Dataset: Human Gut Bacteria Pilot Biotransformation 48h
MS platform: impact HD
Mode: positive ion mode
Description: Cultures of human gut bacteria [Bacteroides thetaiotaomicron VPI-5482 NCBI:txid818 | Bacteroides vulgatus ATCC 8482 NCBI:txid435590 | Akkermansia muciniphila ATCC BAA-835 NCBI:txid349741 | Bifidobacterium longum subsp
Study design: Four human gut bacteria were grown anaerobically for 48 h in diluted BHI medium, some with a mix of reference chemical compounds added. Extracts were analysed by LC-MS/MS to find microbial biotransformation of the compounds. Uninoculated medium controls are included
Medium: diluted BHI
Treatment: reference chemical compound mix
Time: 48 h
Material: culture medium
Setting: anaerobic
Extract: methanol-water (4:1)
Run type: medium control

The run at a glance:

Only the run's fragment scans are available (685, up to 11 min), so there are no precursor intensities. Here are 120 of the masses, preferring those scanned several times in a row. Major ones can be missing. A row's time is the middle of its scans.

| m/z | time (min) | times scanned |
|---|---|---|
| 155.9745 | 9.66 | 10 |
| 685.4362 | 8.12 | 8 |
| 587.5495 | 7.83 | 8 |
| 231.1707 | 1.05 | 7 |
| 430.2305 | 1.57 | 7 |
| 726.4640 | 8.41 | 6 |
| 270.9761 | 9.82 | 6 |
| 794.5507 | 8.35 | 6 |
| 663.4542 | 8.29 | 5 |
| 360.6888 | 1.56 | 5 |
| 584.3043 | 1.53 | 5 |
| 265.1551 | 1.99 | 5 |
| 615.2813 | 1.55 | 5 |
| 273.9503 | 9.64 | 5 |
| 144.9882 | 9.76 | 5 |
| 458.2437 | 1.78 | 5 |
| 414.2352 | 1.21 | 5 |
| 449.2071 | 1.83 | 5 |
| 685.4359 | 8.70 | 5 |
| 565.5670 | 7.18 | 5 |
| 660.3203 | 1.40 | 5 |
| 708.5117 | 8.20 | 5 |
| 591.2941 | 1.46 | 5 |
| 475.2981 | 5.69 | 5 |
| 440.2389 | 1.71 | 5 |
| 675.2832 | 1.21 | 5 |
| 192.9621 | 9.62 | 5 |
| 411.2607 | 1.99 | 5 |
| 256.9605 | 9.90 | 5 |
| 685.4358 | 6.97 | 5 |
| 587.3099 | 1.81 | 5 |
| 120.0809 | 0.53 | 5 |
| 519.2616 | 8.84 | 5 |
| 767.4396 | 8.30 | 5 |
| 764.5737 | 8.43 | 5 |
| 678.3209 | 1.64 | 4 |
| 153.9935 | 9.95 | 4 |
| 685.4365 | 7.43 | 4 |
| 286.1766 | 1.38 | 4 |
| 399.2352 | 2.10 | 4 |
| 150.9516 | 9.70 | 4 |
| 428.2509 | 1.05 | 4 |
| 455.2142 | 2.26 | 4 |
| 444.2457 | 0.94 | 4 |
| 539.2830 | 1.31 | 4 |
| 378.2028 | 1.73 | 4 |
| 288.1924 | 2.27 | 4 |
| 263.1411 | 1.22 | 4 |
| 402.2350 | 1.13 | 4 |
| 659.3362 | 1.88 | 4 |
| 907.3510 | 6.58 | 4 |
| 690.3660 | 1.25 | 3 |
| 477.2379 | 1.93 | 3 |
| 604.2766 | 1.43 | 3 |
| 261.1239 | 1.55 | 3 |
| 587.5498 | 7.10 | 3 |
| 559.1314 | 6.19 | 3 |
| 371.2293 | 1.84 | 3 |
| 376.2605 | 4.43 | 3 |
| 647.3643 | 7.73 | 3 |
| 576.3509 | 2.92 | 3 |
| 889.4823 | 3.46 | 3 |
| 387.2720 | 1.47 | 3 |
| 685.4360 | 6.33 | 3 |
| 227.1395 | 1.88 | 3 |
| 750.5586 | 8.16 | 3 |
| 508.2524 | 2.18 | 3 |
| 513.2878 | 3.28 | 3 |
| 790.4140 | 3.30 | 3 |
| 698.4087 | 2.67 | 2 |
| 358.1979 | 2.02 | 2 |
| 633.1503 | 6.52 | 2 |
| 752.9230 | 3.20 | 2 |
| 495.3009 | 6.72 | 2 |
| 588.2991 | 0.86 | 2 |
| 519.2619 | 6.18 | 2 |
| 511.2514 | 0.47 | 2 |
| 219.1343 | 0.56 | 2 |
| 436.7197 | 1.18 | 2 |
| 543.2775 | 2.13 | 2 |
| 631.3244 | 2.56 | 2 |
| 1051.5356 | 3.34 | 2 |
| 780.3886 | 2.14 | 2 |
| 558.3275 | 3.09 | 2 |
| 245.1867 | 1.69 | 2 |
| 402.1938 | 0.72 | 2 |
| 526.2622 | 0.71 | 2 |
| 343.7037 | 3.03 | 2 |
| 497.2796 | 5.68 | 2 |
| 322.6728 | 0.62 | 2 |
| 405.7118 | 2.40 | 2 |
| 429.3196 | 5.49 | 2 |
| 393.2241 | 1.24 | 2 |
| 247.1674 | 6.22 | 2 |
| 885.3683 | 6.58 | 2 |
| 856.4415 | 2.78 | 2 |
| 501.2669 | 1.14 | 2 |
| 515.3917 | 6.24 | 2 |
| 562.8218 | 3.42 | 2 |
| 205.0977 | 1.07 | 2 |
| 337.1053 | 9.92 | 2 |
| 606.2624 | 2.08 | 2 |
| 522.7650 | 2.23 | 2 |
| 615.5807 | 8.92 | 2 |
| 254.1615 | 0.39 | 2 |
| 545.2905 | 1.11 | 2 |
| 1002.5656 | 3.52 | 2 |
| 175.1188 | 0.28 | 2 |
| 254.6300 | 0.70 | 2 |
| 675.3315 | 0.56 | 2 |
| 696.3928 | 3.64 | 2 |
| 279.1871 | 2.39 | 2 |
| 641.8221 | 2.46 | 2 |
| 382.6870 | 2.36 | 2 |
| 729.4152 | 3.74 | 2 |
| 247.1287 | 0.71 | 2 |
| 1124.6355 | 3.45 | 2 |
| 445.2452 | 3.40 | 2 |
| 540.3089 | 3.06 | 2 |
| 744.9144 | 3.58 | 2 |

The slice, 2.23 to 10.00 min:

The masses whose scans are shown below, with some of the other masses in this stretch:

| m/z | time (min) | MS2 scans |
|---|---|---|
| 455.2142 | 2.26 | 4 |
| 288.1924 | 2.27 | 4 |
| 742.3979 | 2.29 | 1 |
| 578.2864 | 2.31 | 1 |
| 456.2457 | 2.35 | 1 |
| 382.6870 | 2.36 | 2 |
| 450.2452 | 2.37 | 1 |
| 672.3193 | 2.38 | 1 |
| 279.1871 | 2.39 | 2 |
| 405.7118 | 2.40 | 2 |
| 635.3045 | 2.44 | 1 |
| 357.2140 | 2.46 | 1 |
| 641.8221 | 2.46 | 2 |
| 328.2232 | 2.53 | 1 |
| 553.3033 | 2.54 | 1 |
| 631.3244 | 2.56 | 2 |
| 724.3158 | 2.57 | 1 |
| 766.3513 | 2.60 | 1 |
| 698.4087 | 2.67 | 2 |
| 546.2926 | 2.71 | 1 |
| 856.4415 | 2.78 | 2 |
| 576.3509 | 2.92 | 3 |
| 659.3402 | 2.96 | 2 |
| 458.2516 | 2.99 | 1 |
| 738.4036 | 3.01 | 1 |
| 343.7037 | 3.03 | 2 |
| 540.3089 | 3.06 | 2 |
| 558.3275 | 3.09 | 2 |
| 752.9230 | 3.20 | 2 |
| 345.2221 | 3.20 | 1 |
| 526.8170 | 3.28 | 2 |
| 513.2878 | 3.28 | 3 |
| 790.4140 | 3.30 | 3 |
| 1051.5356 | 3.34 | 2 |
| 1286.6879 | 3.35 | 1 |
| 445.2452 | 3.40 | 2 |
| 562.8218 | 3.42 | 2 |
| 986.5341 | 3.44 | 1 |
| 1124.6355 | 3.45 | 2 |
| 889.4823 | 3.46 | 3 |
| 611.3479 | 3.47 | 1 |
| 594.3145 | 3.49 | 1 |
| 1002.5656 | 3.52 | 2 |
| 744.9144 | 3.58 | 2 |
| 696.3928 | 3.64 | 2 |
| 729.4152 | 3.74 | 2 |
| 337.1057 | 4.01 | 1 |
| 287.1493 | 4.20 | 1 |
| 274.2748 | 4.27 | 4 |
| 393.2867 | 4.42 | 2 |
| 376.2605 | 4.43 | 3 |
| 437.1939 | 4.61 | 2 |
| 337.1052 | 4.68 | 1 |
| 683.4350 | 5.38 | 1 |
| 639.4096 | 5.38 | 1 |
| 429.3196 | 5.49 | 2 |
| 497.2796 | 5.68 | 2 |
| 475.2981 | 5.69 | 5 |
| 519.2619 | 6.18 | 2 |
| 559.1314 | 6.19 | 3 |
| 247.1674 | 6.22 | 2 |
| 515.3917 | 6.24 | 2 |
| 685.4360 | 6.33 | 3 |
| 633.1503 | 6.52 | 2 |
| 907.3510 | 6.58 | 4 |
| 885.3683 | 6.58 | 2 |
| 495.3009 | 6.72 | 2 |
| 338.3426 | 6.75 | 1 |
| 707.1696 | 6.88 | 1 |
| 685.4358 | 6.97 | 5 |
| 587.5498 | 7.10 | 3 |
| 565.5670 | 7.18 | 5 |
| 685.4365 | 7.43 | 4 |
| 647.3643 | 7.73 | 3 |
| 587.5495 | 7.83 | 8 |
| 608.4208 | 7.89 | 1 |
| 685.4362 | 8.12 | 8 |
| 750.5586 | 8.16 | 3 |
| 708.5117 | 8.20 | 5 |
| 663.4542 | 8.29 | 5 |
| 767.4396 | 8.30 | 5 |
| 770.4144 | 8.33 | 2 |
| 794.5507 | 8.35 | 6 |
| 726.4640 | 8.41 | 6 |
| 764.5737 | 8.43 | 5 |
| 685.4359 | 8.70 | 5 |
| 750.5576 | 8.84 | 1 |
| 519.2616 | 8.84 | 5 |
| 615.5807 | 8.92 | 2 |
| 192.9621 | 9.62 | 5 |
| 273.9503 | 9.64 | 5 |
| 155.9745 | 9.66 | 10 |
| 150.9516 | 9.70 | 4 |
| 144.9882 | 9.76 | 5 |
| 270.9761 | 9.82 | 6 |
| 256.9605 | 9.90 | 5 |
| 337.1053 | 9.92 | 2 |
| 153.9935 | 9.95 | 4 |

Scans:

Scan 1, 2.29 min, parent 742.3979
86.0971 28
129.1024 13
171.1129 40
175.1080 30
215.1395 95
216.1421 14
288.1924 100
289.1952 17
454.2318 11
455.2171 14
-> Low-mass fragments fit 86.0971 C5H12N+. Possible markers: 86.0971 (leucine or isoleucine immonium). No formula scored well. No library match.

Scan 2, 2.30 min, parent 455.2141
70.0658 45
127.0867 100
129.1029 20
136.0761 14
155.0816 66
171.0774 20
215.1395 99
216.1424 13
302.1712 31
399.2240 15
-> Ion formula probably C20H31N4O8+.
Annotated peaks:
70.0658 C4H8N+
127.0867 C6H11N2O+
129.1029 C6H13N2O+
136.0761 C8H10NO+
155.0816 C7H11N2O2+
171.0774 C7H11N2O3+
215.1395 C10H19N2O3+
302.1712 C13H24N3O5+ (loss of C7H7NO3)
399.2240 C18H31N4O6+ (loss of C2O2)
Structure candidates for C20H30N4O8 [M+H]+, most likely first:
CC(C)C(NC(=O)C1CCCN1C(=O)C(CCC(=O)O)NC(=O)C1CCC(=O)N1)C(=O)O (in silico) (11%)
none of these (89%)

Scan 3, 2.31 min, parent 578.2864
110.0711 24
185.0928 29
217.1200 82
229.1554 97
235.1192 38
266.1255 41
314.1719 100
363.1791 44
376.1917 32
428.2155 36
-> Ion formula probably C24H44N5O9S+. This scan alone may not settle the call.
Annotated peaks:
110.0711 C5H8N3+
185.0928 C8H13N2O3+
217.1200 C9H17N2O4+
229.1554 C11H21N2O3+
314.1719 C14H24N3O5+
376.1917 C16H30N3O5S+

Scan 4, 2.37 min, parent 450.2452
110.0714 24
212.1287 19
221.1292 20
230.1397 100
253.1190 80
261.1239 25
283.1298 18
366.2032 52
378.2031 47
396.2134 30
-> Probably not a sample metabolite as such: magnesium adduct ion, MgC18H39N4O5Cl+.

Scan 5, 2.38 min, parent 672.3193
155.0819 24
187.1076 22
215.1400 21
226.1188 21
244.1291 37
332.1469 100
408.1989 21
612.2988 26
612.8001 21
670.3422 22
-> Neutral losses: C2H4O2 to 612.2988. No formula scored well. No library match.

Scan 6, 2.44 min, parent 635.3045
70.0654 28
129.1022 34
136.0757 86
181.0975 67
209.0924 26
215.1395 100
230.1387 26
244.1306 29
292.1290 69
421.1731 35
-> Ion formula probably C29H43N6O10+. This scan alone may not settle the call.
Annotated peaks:
70.0654 C4H8N+
129.1022 C6H13N2O+
136.0757 C8H10NO+
181.0975 C9H13N2O2+
209.0924 C10H13N2O3+
215.1395 C10H19N2O3+
244.1306 C10H18N3O4+
292.1290 C14H18N3O4+
421.1731 C19H25N4O7+

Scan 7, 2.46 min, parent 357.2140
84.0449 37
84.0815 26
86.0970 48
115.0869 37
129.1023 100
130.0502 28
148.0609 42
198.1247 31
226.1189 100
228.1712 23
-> Likely formula C16H28N4O5 ([M+H]+, ion C16H29N4O5+).
Annotated peaks:
84.0449 C4H6NO+
84.0815 C5H10N+
86.0970 C5H12N+
115.0869 C5H11N2O+
129.1023 C6H13N2O+
130.0502 C5H8NO3+
148.0609 C5H10NO4+
198.1247 C9H16N3O2+ (loss of C7H13NO3)
226.1189 C10H16N3O3+ (loss of C6H13NO2)
228.1712 C11H22N3O2+ (loss of C5H7NO3)

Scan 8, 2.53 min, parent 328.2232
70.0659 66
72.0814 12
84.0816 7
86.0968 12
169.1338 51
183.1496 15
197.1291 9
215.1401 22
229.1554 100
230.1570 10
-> Tentatively Diprotin B, CC(C)CC(NC(=O)C1CCCN1C(=O)C(N)C(C)C)C(=O)O or a related isomer (C16H29N3O4, [M+H]+). Class: Carboxylic acids and derivatives.
Annotated peaks:
70.0659 C4H8N+
72.0814 C4H10N+
84.0816 C5H10N+
86.0968 C5H12N+
169.1338 C9H17N2O+ (loss of C7H13NO3)
183.1496 C10H19N2O+ (loss of C6H11NO3)
197.1291 C10H17N2O2+ (loss of C6H13NO2)
215.1401 C10H19N2O3+ (loss of C6H11NO)
229.1554 C11H21N2O3+ (loss of C5H9NO)
Structure candidates for C16H29N3O4 [M+H]+, most likely first:
Diprotin B, CC(C)CC(NC(=O)C1CCCN1C(=O)C(N)C(C)C)C(=O)O (30%)
CCC(C)C(NC(=O)C1CCCN1C(=O)C(N)C(C)C)C(=O)O (11%)
none of these (59%)

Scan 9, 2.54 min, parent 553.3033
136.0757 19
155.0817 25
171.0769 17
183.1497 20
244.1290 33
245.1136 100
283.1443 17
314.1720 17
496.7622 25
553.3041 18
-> No formula scored well. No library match.

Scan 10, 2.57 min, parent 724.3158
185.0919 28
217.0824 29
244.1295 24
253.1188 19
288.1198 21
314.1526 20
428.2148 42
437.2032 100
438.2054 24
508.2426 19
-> Likely formula C31H45N7O13 ([M+H]+, ion C31H46N7O13+). Class: Polypeptides.
Annotated peaks:
185.0919 C8H13N2O3+
Structure candidates for C31H45N7O13 [M+H]+, most likely first:
CC(NC(=O)C(CCC(=O)O)NC(=O)C(N)CO)C(=O)N1CCCC1C(=O)NC(CO)C(=O)NC(Cc1ccccc1)C(=O)NC(CO)C(=O)O (in silico) (16%)
CC(NC(=O)C(CO)NC(=O)C(N)CCC(=O)O)C(=O)N1CCCC1C(=O)NC(CO)C(=O)NC(Cc1ccccc1)C(=O)NC(CO)C(=O)O (in silico) (4%)
none of these (80%)

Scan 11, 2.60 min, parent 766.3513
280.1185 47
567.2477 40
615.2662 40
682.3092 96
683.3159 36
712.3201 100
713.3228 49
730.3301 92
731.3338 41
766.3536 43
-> Neutral losses: 2 H2O to 730.3301, 3 H2O to 712.3201. No formula scored well. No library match.

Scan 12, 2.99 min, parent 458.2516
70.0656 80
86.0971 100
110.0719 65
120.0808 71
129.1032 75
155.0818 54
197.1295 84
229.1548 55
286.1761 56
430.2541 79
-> Neutral losses: CO to 430.2541. Low-mass fragments fit 129.1032 C6H13N2O+, 120.0808 C8H10N+, 86.0971 C5H12N+, 70.0656 C4H8N+. Possible markers: 120.0808 (phenylalanine immonium), 86.0971 (leucine or isoleucine immonium), 70.0656 (proline immonium). Tentative formulas, best first: C21H36N3O8+, score 0.11. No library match.

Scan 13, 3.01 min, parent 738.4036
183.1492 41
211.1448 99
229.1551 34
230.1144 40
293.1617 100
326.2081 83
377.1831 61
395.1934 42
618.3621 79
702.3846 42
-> Likely formula C34H55N7O11 ([M+H]+, ion C34H56N7O11+).
Annotated peaks:
183.1492 C10H19N2O+
211.1448 C11H19N2O2+
229.1551 C11H21N2O3+
702.3846 C34H52N7O9+ (loss of 2 H2O)

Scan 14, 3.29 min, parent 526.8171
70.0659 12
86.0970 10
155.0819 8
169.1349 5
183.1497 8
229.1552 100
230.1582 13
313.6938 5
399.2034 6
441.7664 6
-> Low-mass fragments fit 169.1349 C9H17N2O+, 86.0970 C5H12N+, 70.0659 C4H8N+. No formula scored well. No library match.

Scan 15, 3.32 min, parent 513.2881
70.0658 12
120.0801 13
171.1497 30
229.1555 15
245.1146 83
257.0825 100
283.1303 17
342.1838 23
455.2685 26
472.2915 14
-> Low-mass fragments fit 70.0658 C4H8N+. No formula scored well. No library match.

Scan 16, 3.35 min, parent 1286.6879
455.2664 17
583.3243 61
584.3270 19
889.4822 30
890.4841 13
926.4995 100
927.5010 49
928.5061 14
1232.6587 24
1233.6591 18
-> Neutral losses: 3 H2O to 1232.6587. No formula scored well. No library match.

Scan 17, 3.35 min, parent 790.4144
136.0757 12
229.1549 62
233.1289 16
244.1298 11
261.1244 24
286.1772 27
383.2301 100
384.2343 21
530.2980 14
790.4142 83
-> [M+H]+ of C41H55N7O9; probably CCC(C)C(NC(=O)C1CCCN1C(=O)CNC(=O)C1CCCN1C(=O)C(Cc1ccccc1)NC(=O)C1CCCN1C(=O)C(N)Cc1ccc(O)cc1)C(=O)O or a near isomer.
Annotated peaks:
136.0757 C8H10NO+
229.1549 C11H21N2O3+
233.1289 C13H17N2O2+
261.1244 C14H17N2O3+
790.4142 precursor

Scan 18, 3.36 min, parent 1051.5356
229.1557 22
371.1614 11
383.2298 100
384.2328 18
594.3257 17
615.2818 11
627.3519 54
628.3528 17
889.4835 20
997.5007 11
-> Neutral losses: 3 H2O to 997.5007, C6H10O5 to 889.4835. No formula scored well. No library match.

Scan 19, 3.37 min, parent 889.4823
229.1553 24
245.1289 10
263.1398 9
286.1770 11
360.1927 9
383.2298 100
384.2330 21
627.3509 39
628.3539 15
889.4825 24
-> Tentatively CCC(C)C(NC(=O)C1CCCN1C(=O)CNC(=O)C1CCCN1C(=O)C(Cc1ccccc1)NC(=O)C1CCCN1C(=O)C(Cc1ccc(O)cc1)NC(=O)C(N)C(C)C)C(=O)O or a related isomer (C46H64N8O10, [M+H]+). Class: Carboxylic acids and derivatives.
Annotated peaks:
229.1553 C11H21N2O3+
245.1289 C14H17N2O2+
263.1398 C14H19N2O3+
889.4825 precursor
Structure candidates for C46H64N8O10 [M+H]+, most likely first:
CCC(C)C(NC(=O)C1CCCN1C(=O)CNC(=O)C1CCCN1C(=O)C(Cc1ccccc1)NC(=O)C1CCCN1C(=O)C(Cc1ccc(O)cc1)NC(=O)C(N)C(C)C)C(=O)O (38%)
none of these (62%)

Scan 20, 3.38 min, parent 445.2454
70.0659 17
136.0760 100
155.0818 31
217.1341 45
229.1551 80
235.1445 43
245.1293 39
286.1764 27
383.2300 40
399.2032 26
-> Neutral losses: C2H6O to 399.2032. Low-mass fragments fit 70.0659 C4H8N+. Possible markers: 70.0659 (proline immonium). No formula scored well. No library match.

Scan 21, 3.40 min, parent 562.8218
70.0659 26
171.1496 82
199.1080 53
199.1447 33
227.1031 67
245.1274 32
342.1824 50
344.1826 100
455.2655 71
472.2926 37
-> Low-mass fragments fit 70.0659 C4H8N+. Possible markers: 70.0659 (proline immonium). No formula scored well. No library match.

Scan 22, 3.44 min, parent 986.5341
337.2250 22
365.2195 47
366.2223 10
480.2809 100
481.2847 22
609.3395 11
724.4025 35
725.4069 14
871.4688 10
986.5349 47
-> Tentatively CCC(C)C(NC(=O)C1CCCN1C(=O)CNC(=O)C1CCCN1C(=O)C(Cc1ccccc1)NC(=O)C1CCCN1C(=O)C(Cc1ccc(O)cc1)NC(=O)C(N)C(C)C)C(=O)N1CCCC1C(=O)O or a related isomer (C51H71N9O11, [M+H]+).

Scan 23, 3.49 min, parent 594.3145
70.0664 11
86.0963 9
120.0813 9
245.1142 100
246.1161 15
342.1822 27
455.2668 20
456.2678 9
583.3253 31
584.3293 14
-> Ion formula probably C27H48NO13+. The call may need more than this one scan. Much of the strong signal is not assigned to this ion.

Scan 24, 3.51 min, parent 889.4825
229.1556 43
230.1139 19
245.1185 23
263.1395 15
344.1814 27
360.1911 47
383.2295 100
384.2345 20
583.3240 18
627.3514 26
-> Tentatively CCC(C)C(NC(=O)C1CCCN1C(=O)CNC(=O)C1CCCN1C(=O)C(Cc1ccccc1)NC(=O)C1CCCN1C(=O)C(Cc1ccc(O)cc1)NC(=O)C(N)C(C)C)C(=O)O or a related isomer (C46H64N8O10, [M+H]+). Class: Carboxylic acids and derivatives. This scan alone may not settle the call.
Annotated peaks:
229.1556 C11H21N2O3+
245.1185 C15H17O3+
263.1395 C14H19N2O3+
Structure candidates for C46H64N8O10 [M+H]+, most likely first:
CCC(C)C(NC(=O)C1CCCN1C(=O)CNC(=O)C1CCCN1C(=O)C(Cc1ccccc1)NC(=O)C1CCCN1C(=O)C(Cc1ccc(O)cc1)NC(=O)C(N)C(C)C)C(=O)O (34%)
none of these (66%)

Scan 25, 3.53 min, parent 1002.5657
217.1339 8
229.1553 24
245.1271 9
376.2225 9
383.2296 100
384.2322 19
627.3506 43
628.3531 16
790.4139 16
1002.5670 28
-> Likely formula C52H75N9O11 ([M+H]+, ion C52H76N9O11+).
Annotated peaks:
217.1339 C13H17N2O+
229.1553 C11H21N2O3+
1002.5670 precursor

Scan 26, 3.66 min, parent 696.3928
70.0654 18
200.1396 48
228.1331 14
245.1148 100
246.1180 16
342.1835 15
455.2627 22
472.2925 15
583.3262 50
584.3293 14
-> Low-mass fragments fit 70.0654 C4H8N+. Possible markers: 70.0654 (proline immonium). No formula scored well. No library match.

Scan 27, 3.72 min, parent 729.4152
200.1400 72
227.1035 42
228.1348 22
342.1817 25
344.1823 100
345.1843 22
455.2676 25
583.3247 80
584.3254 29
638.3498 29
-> Neutral losses: C3H9NO2 to 638.3498. No formula scored well. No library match.

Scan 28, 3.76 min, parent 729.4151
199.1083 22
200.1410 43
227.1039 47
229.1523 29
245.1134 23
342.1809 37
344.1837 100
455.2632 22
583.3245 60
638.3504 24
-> Neutral losses: C3H9NO2 to 638.3504. No formula scored well. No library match.

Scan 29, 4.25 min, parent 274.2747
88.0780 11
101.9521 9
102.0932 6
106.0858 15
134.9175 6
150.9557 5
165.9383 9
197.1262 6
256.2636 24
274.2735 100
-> Likely formula C16H35NO2 ([M+H]+, ion C16H36NO2+).

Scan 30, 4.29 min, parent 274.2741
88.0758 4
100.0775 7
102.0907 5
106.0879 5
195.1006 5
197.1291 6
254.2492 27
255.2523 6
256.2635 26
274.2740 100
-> The ion is C16H36NO2+.

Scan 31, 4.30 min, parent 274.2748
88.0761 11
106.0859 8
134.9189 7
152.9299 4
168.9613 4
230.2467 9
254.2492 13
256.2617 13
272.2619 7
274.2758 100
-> The ion is C16H36NO2+.

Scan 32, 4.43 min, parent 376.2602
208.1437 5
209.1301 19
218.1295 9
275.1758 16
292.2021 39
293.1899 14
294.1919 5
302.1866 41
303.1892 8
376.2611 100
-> [M+H]+ of C21H33N3O3, probably CC(C)(C)C(=O)Nc1cc(NC(=O)C(C)(C)C)cc(NC(=O)C(C)(C)C)c1. Class: Benzene and substituted derivatives.
Annotated peaks:
208.1437 C11H18N3O+ (loss of C10H16O2)
209.1301 C11H17N2O2+ (loss of C10H17NO)
218.1295 C12H16N3O+ (loss of C9H18O2)
275.1758 C16H23N2O2+ from *c1cc(NC(=O)C(C)(C)C)cc(NC(=O)C(C)(C)C)c1
292.2021 C16H26N3O2+ from *Nc1cc(NC(=O)C(C)(C)C)cc(NC(=O)C(C)(C)C)c1
302.1866 C17H24N3O2+ (loss of C4H10O)
376.2611 precursor
Structure candidates for C21H33N3O3 [M+H]+, most likely first:
CC(C)(C)C(=O)Nc1cc(NC(=O)C(C)(C)C)cc(NC(=O)C(C)(C)C)c1 (71%)
none of these (29%)

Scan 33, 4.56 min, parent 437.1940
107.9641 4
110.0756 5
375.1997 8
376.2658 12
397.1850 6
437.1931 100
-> Ion formula probably C24H30NaO6+. This scan alone may not settle the call.

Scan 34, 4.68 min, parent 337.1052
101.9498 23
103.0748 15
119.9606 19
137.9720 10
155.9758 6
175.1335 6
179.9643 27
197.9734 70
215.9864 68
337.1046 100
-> The ion is C18H18NaO5+. This ion alone may not settle the call. Much of the strong signal is not assigned to this ion.

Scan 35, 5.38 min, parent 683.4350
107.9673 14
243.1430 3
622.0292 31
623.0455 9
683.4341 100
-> The ion is C35H64NaO11+. This ion alone may not settle the call.

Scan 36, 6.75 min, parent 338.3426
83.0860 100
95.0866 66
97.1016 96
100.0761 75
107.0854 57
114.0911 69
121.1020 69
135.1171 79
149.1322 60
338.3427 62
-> Likely formula C22H43NO ([M+H]+, ion C22H44NO+). Class: Fatty Acyls.
Annotated peaks:
83.0860 C6H11+
95.0866 C7H11+
97.1016 C7H13+
100.0761 C5H10NO+
107.0854 C8H11+
114.0911 C6H12NO+
121.1020 C9H13+
135.1171 C10H15+
149.1322 C11H17+
338.3427 precursor

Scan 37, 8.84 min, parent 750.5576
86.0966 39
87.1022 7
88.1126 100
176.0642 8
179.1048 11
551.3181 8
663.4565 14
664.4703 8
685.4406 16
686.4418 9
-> Low-mass fragments fit 88.1126 C5H14N+, 86.0966 C5H12N+. Possible markers: 86.0966 (leucine or isoleucine immonium). No formula scored well. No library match.

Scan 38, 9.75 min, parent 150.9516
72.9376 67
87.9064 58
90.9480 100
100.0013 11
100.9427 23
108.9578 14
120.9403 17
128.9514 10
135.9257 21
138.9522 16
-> Likely inorganic or metal-containing ion.

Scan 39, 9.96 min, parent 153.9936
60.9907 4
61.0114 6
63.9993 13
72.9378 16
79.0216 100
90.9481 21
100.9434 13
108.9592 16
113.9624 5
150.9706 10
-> Likely inorganic or metal-containing ion.

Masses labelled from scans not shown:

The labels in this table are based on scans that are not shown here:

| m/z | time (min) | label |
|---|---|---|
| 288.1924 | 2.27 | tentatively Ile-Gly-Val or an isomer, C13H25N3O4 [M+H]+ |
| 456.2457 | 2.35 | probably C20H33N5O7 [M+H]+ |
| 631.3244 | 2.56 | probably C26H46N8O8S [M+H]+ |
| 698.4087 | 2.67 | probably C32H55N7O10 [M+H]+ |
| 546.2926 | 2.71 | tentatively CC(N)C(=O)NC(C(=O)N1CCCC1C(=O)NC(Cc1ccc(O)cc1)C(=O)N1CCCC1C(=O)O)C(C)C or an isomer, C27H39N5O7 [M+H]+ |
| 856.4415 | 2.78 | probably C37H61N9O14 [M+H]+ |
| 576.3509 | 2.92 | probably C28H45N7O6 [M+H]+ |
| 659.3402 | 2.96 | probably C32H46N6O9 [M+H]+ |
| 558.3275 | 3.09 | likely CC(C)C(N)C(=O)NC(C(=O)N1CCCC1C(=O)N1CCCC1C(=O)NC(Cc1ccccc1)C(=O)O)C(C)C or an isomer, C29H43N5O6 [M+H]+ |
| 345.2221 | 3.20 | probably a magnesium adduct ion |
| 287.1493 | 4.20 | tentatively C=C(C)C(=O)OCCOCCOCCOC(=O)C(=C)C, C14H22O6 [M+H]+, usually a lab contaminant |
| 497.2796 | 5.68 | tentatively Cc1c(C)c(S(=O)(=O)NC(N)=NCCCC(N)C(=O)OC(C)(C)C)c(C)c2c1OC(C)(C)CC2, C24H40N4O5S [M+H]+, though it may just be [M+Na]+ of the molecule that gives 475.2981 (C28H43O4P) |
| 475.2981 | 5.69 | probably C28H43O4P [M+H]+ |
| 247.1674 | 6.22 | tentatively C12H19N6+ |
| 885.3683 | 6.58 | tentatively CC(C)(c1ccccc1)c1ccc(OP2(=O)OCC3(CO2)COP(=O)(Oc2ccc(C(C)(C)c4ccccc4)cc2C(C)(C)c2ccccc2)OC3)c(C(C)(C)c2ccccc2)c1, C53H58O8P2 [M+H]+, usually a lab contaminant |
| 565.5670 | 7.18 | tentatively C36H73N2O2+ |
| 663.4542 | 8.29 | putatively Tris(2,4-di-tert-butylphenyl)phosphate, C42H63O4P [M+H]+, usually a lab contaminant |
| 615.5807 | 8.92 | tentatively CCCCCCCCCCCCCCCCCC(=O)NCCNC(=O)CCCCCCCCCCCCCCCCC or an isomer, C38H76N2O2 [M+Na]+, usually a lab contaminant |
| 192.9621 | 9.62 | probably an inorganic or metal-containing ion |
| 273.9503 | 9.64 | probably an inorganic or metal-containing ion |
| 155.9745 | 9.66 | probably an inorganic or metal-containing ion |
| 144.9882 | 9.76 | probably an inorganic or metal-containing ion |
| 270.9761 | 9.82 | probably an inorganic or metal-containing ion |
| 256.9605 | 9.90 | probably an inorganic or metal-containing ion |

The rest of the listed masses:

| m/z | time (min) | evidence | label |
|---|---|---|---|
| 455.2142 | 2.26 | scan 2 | tentatively C20H31N4O8+ |
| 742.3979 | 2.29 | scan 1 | unassigned |
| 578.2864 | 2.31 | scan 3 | tentatively C24H44N5O9S+ |
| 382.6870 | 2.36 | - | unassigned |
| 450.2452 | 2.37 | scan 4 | probably a magnesium adduct ion |
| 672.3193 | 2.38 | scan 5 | unassigned |
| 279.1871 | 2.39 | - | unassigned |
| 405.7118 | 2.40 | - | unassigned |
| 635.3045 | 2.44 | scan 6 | tentatively C29H43N6O10+ |
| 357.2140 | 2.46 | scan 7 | probably C16H28N4O5 [M+H]+ |
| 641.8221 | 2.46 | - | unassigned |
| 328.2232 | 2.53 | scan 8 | tentatively Diprotin B or an isomer, C16H29N3O4 [M+H]+ |
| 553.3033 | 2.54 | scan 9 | unassigned |
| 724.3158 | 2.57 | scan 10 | probably C31H45N7O13 [M+H]+ |
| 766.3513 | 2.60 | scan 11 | unassigned |
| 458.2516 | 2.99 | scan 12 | unassigned |
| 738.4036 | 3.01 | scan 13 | probably C34H55N7O11 [M+H]+ |
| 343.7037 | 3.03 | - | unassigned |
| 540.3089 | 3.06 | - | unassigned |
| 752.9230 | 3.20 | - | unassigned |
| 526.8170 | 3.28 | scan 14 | unassigned |
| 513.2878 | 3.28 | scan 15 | unassigned |
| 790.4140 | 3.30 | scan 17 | likely CCC(C)C(NC(=O)C1CCCN1C(=O)CNC(=O)C1CCCN1C(=O)C(Cc1ccccc1)NC(=O)C1CCCN1C(=O)C(N)Cc1ccc(O)cc1)C(=O)O or an isomer, C41H55N7O9 [M+H]+ |
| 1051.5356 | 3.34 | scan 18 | unassigned |
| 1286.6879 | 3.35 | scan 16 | unassigned |
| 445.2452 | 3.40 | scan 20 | unassigned |
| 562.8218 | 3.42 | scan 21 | unassigned |
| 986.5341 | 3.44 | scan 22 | tentatively CCC(C)C(NC(=O)C1CCCN1C(=O)CNC(=O)C1CCCN1C(=O)C(Cc1ccccc1)NC(=O)C1CCCN1C(=O)C(Cc1ccc(O)cc1)NC(=O)C(N)C(C)C)C(=O)N1CCCC1C(=O)O or an isomer, C51H71N9O11 [M+H]+ |
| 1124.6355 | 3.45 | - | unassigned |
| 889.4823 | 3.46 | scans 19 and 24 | tentatively CCC(C)C(NC(=O)C1CCCN1C(=O)CNC(=O)C1CCCN1C(=O)C(Cc1ccccc1)NC(=O)C1CCCN1C(=O)C(Cc1ccc(O)cc1)NC(=O)C(N)C(C)C)C(=O)O or an isomer, C46H64N8O10 [M+H]+ |
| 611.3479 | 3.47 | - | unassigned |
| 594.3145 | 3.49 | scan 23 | tentatively C27H48NO13+ (the spectrum may be mixed) |
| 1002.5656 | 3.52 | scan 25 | probably C52H75N9O11 [M+H]+ |
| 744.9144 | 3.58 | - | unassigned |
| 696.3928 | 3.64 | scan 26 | unassigned |
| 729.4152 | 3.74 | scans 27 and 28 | unassigned |
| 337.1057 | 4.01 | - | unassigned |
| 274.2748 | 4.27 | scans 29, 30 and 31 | probably C16H35NO2 [M+H]+ |
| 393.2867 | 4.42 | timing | probably [M+NH4]+ of the molecule that gives 376.2605 (C21H33N3O3), usually a lab contaminant |
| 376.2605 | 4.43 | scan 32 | likely CC(C)(C)C(=O)Nc1cc(NC(=O)C(C)(C)C)cc(NC(=O)C(C)(C)C)c1, C21H33N3O3 [M+H]+, usually a lab contaminant |
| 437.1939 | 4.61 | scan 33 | tentatively C24H30NaO6+ |
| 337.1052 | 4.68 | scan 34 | probably C18H18NaO5+ (the spectrum may be mixed) |
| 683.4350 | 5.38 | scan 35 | probably C35H64NaO11+ |
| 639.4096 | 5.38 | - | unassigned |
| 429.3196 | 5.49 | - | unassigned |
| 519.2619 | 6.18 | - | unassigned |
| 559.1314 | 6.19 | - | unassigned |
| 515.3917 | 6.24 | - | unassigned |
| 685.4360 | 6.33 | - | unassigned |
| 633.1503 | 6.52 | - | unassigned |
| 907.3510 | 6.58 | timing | probably [M+Na]+ of the molecule that gives 885.3683 (C53H58O8P2), usually a lab contaminant |
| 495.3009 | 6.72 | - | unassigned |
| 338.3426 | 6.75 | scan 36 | probably C22H43NO [M+H]+ |
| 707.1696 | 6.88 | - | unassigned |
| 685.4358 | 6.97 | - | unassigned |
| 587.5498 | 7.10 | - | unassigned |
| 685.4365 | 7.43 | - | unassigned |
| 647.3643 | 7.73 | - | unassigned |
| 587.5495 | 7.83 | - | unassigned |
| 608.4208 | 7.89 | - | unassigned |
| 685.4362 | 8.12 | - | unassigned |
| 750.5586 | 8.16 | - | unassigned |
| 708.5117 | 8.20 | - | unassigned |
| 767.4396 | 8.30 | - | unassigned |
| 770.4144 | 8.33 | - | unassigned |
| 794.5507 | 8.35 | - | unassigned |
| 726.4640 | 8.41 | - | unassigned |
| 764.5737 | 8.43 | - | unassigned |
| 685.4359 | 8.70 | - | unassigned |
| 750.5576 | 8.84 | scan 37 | unassigned |
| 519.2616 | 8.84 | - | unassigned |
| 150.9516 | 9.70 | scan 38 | probably an inorganic or metal-containing ion |
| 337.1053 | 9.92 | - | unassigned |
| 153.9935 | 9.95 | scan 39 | probably an inorganic or metal-containing ion |

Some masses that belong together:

- At 4.43 min, 2 masses probably come from one molecule, likely CC(C)(C)C(=O)Nc1cc(NC(=O)C(C)(C)C)cc(NC(=O)C(C)(C)C)c1 (C21H33N3O3), usually a lab contaminant: 376.2605 [M+H]+ and 393.2867 [M+NH4]+.
- At 6.58 min, 2 masses probably come from one molecule, tentatively CC(C)(c1ccccc1)c1ccc(OP2(=O)OCC3(CO2)COP(=O)(Oc2ccc(C(C)(C)c4ccccc4)cc2C(C)(C)c2ccccc2)OC3)c(C(C)(C)c2ccccc2)c1 (C53H58O8P2), usually a lab contaminant: 885.3683 [M+H]+ and 907.3510 [M+Na]+.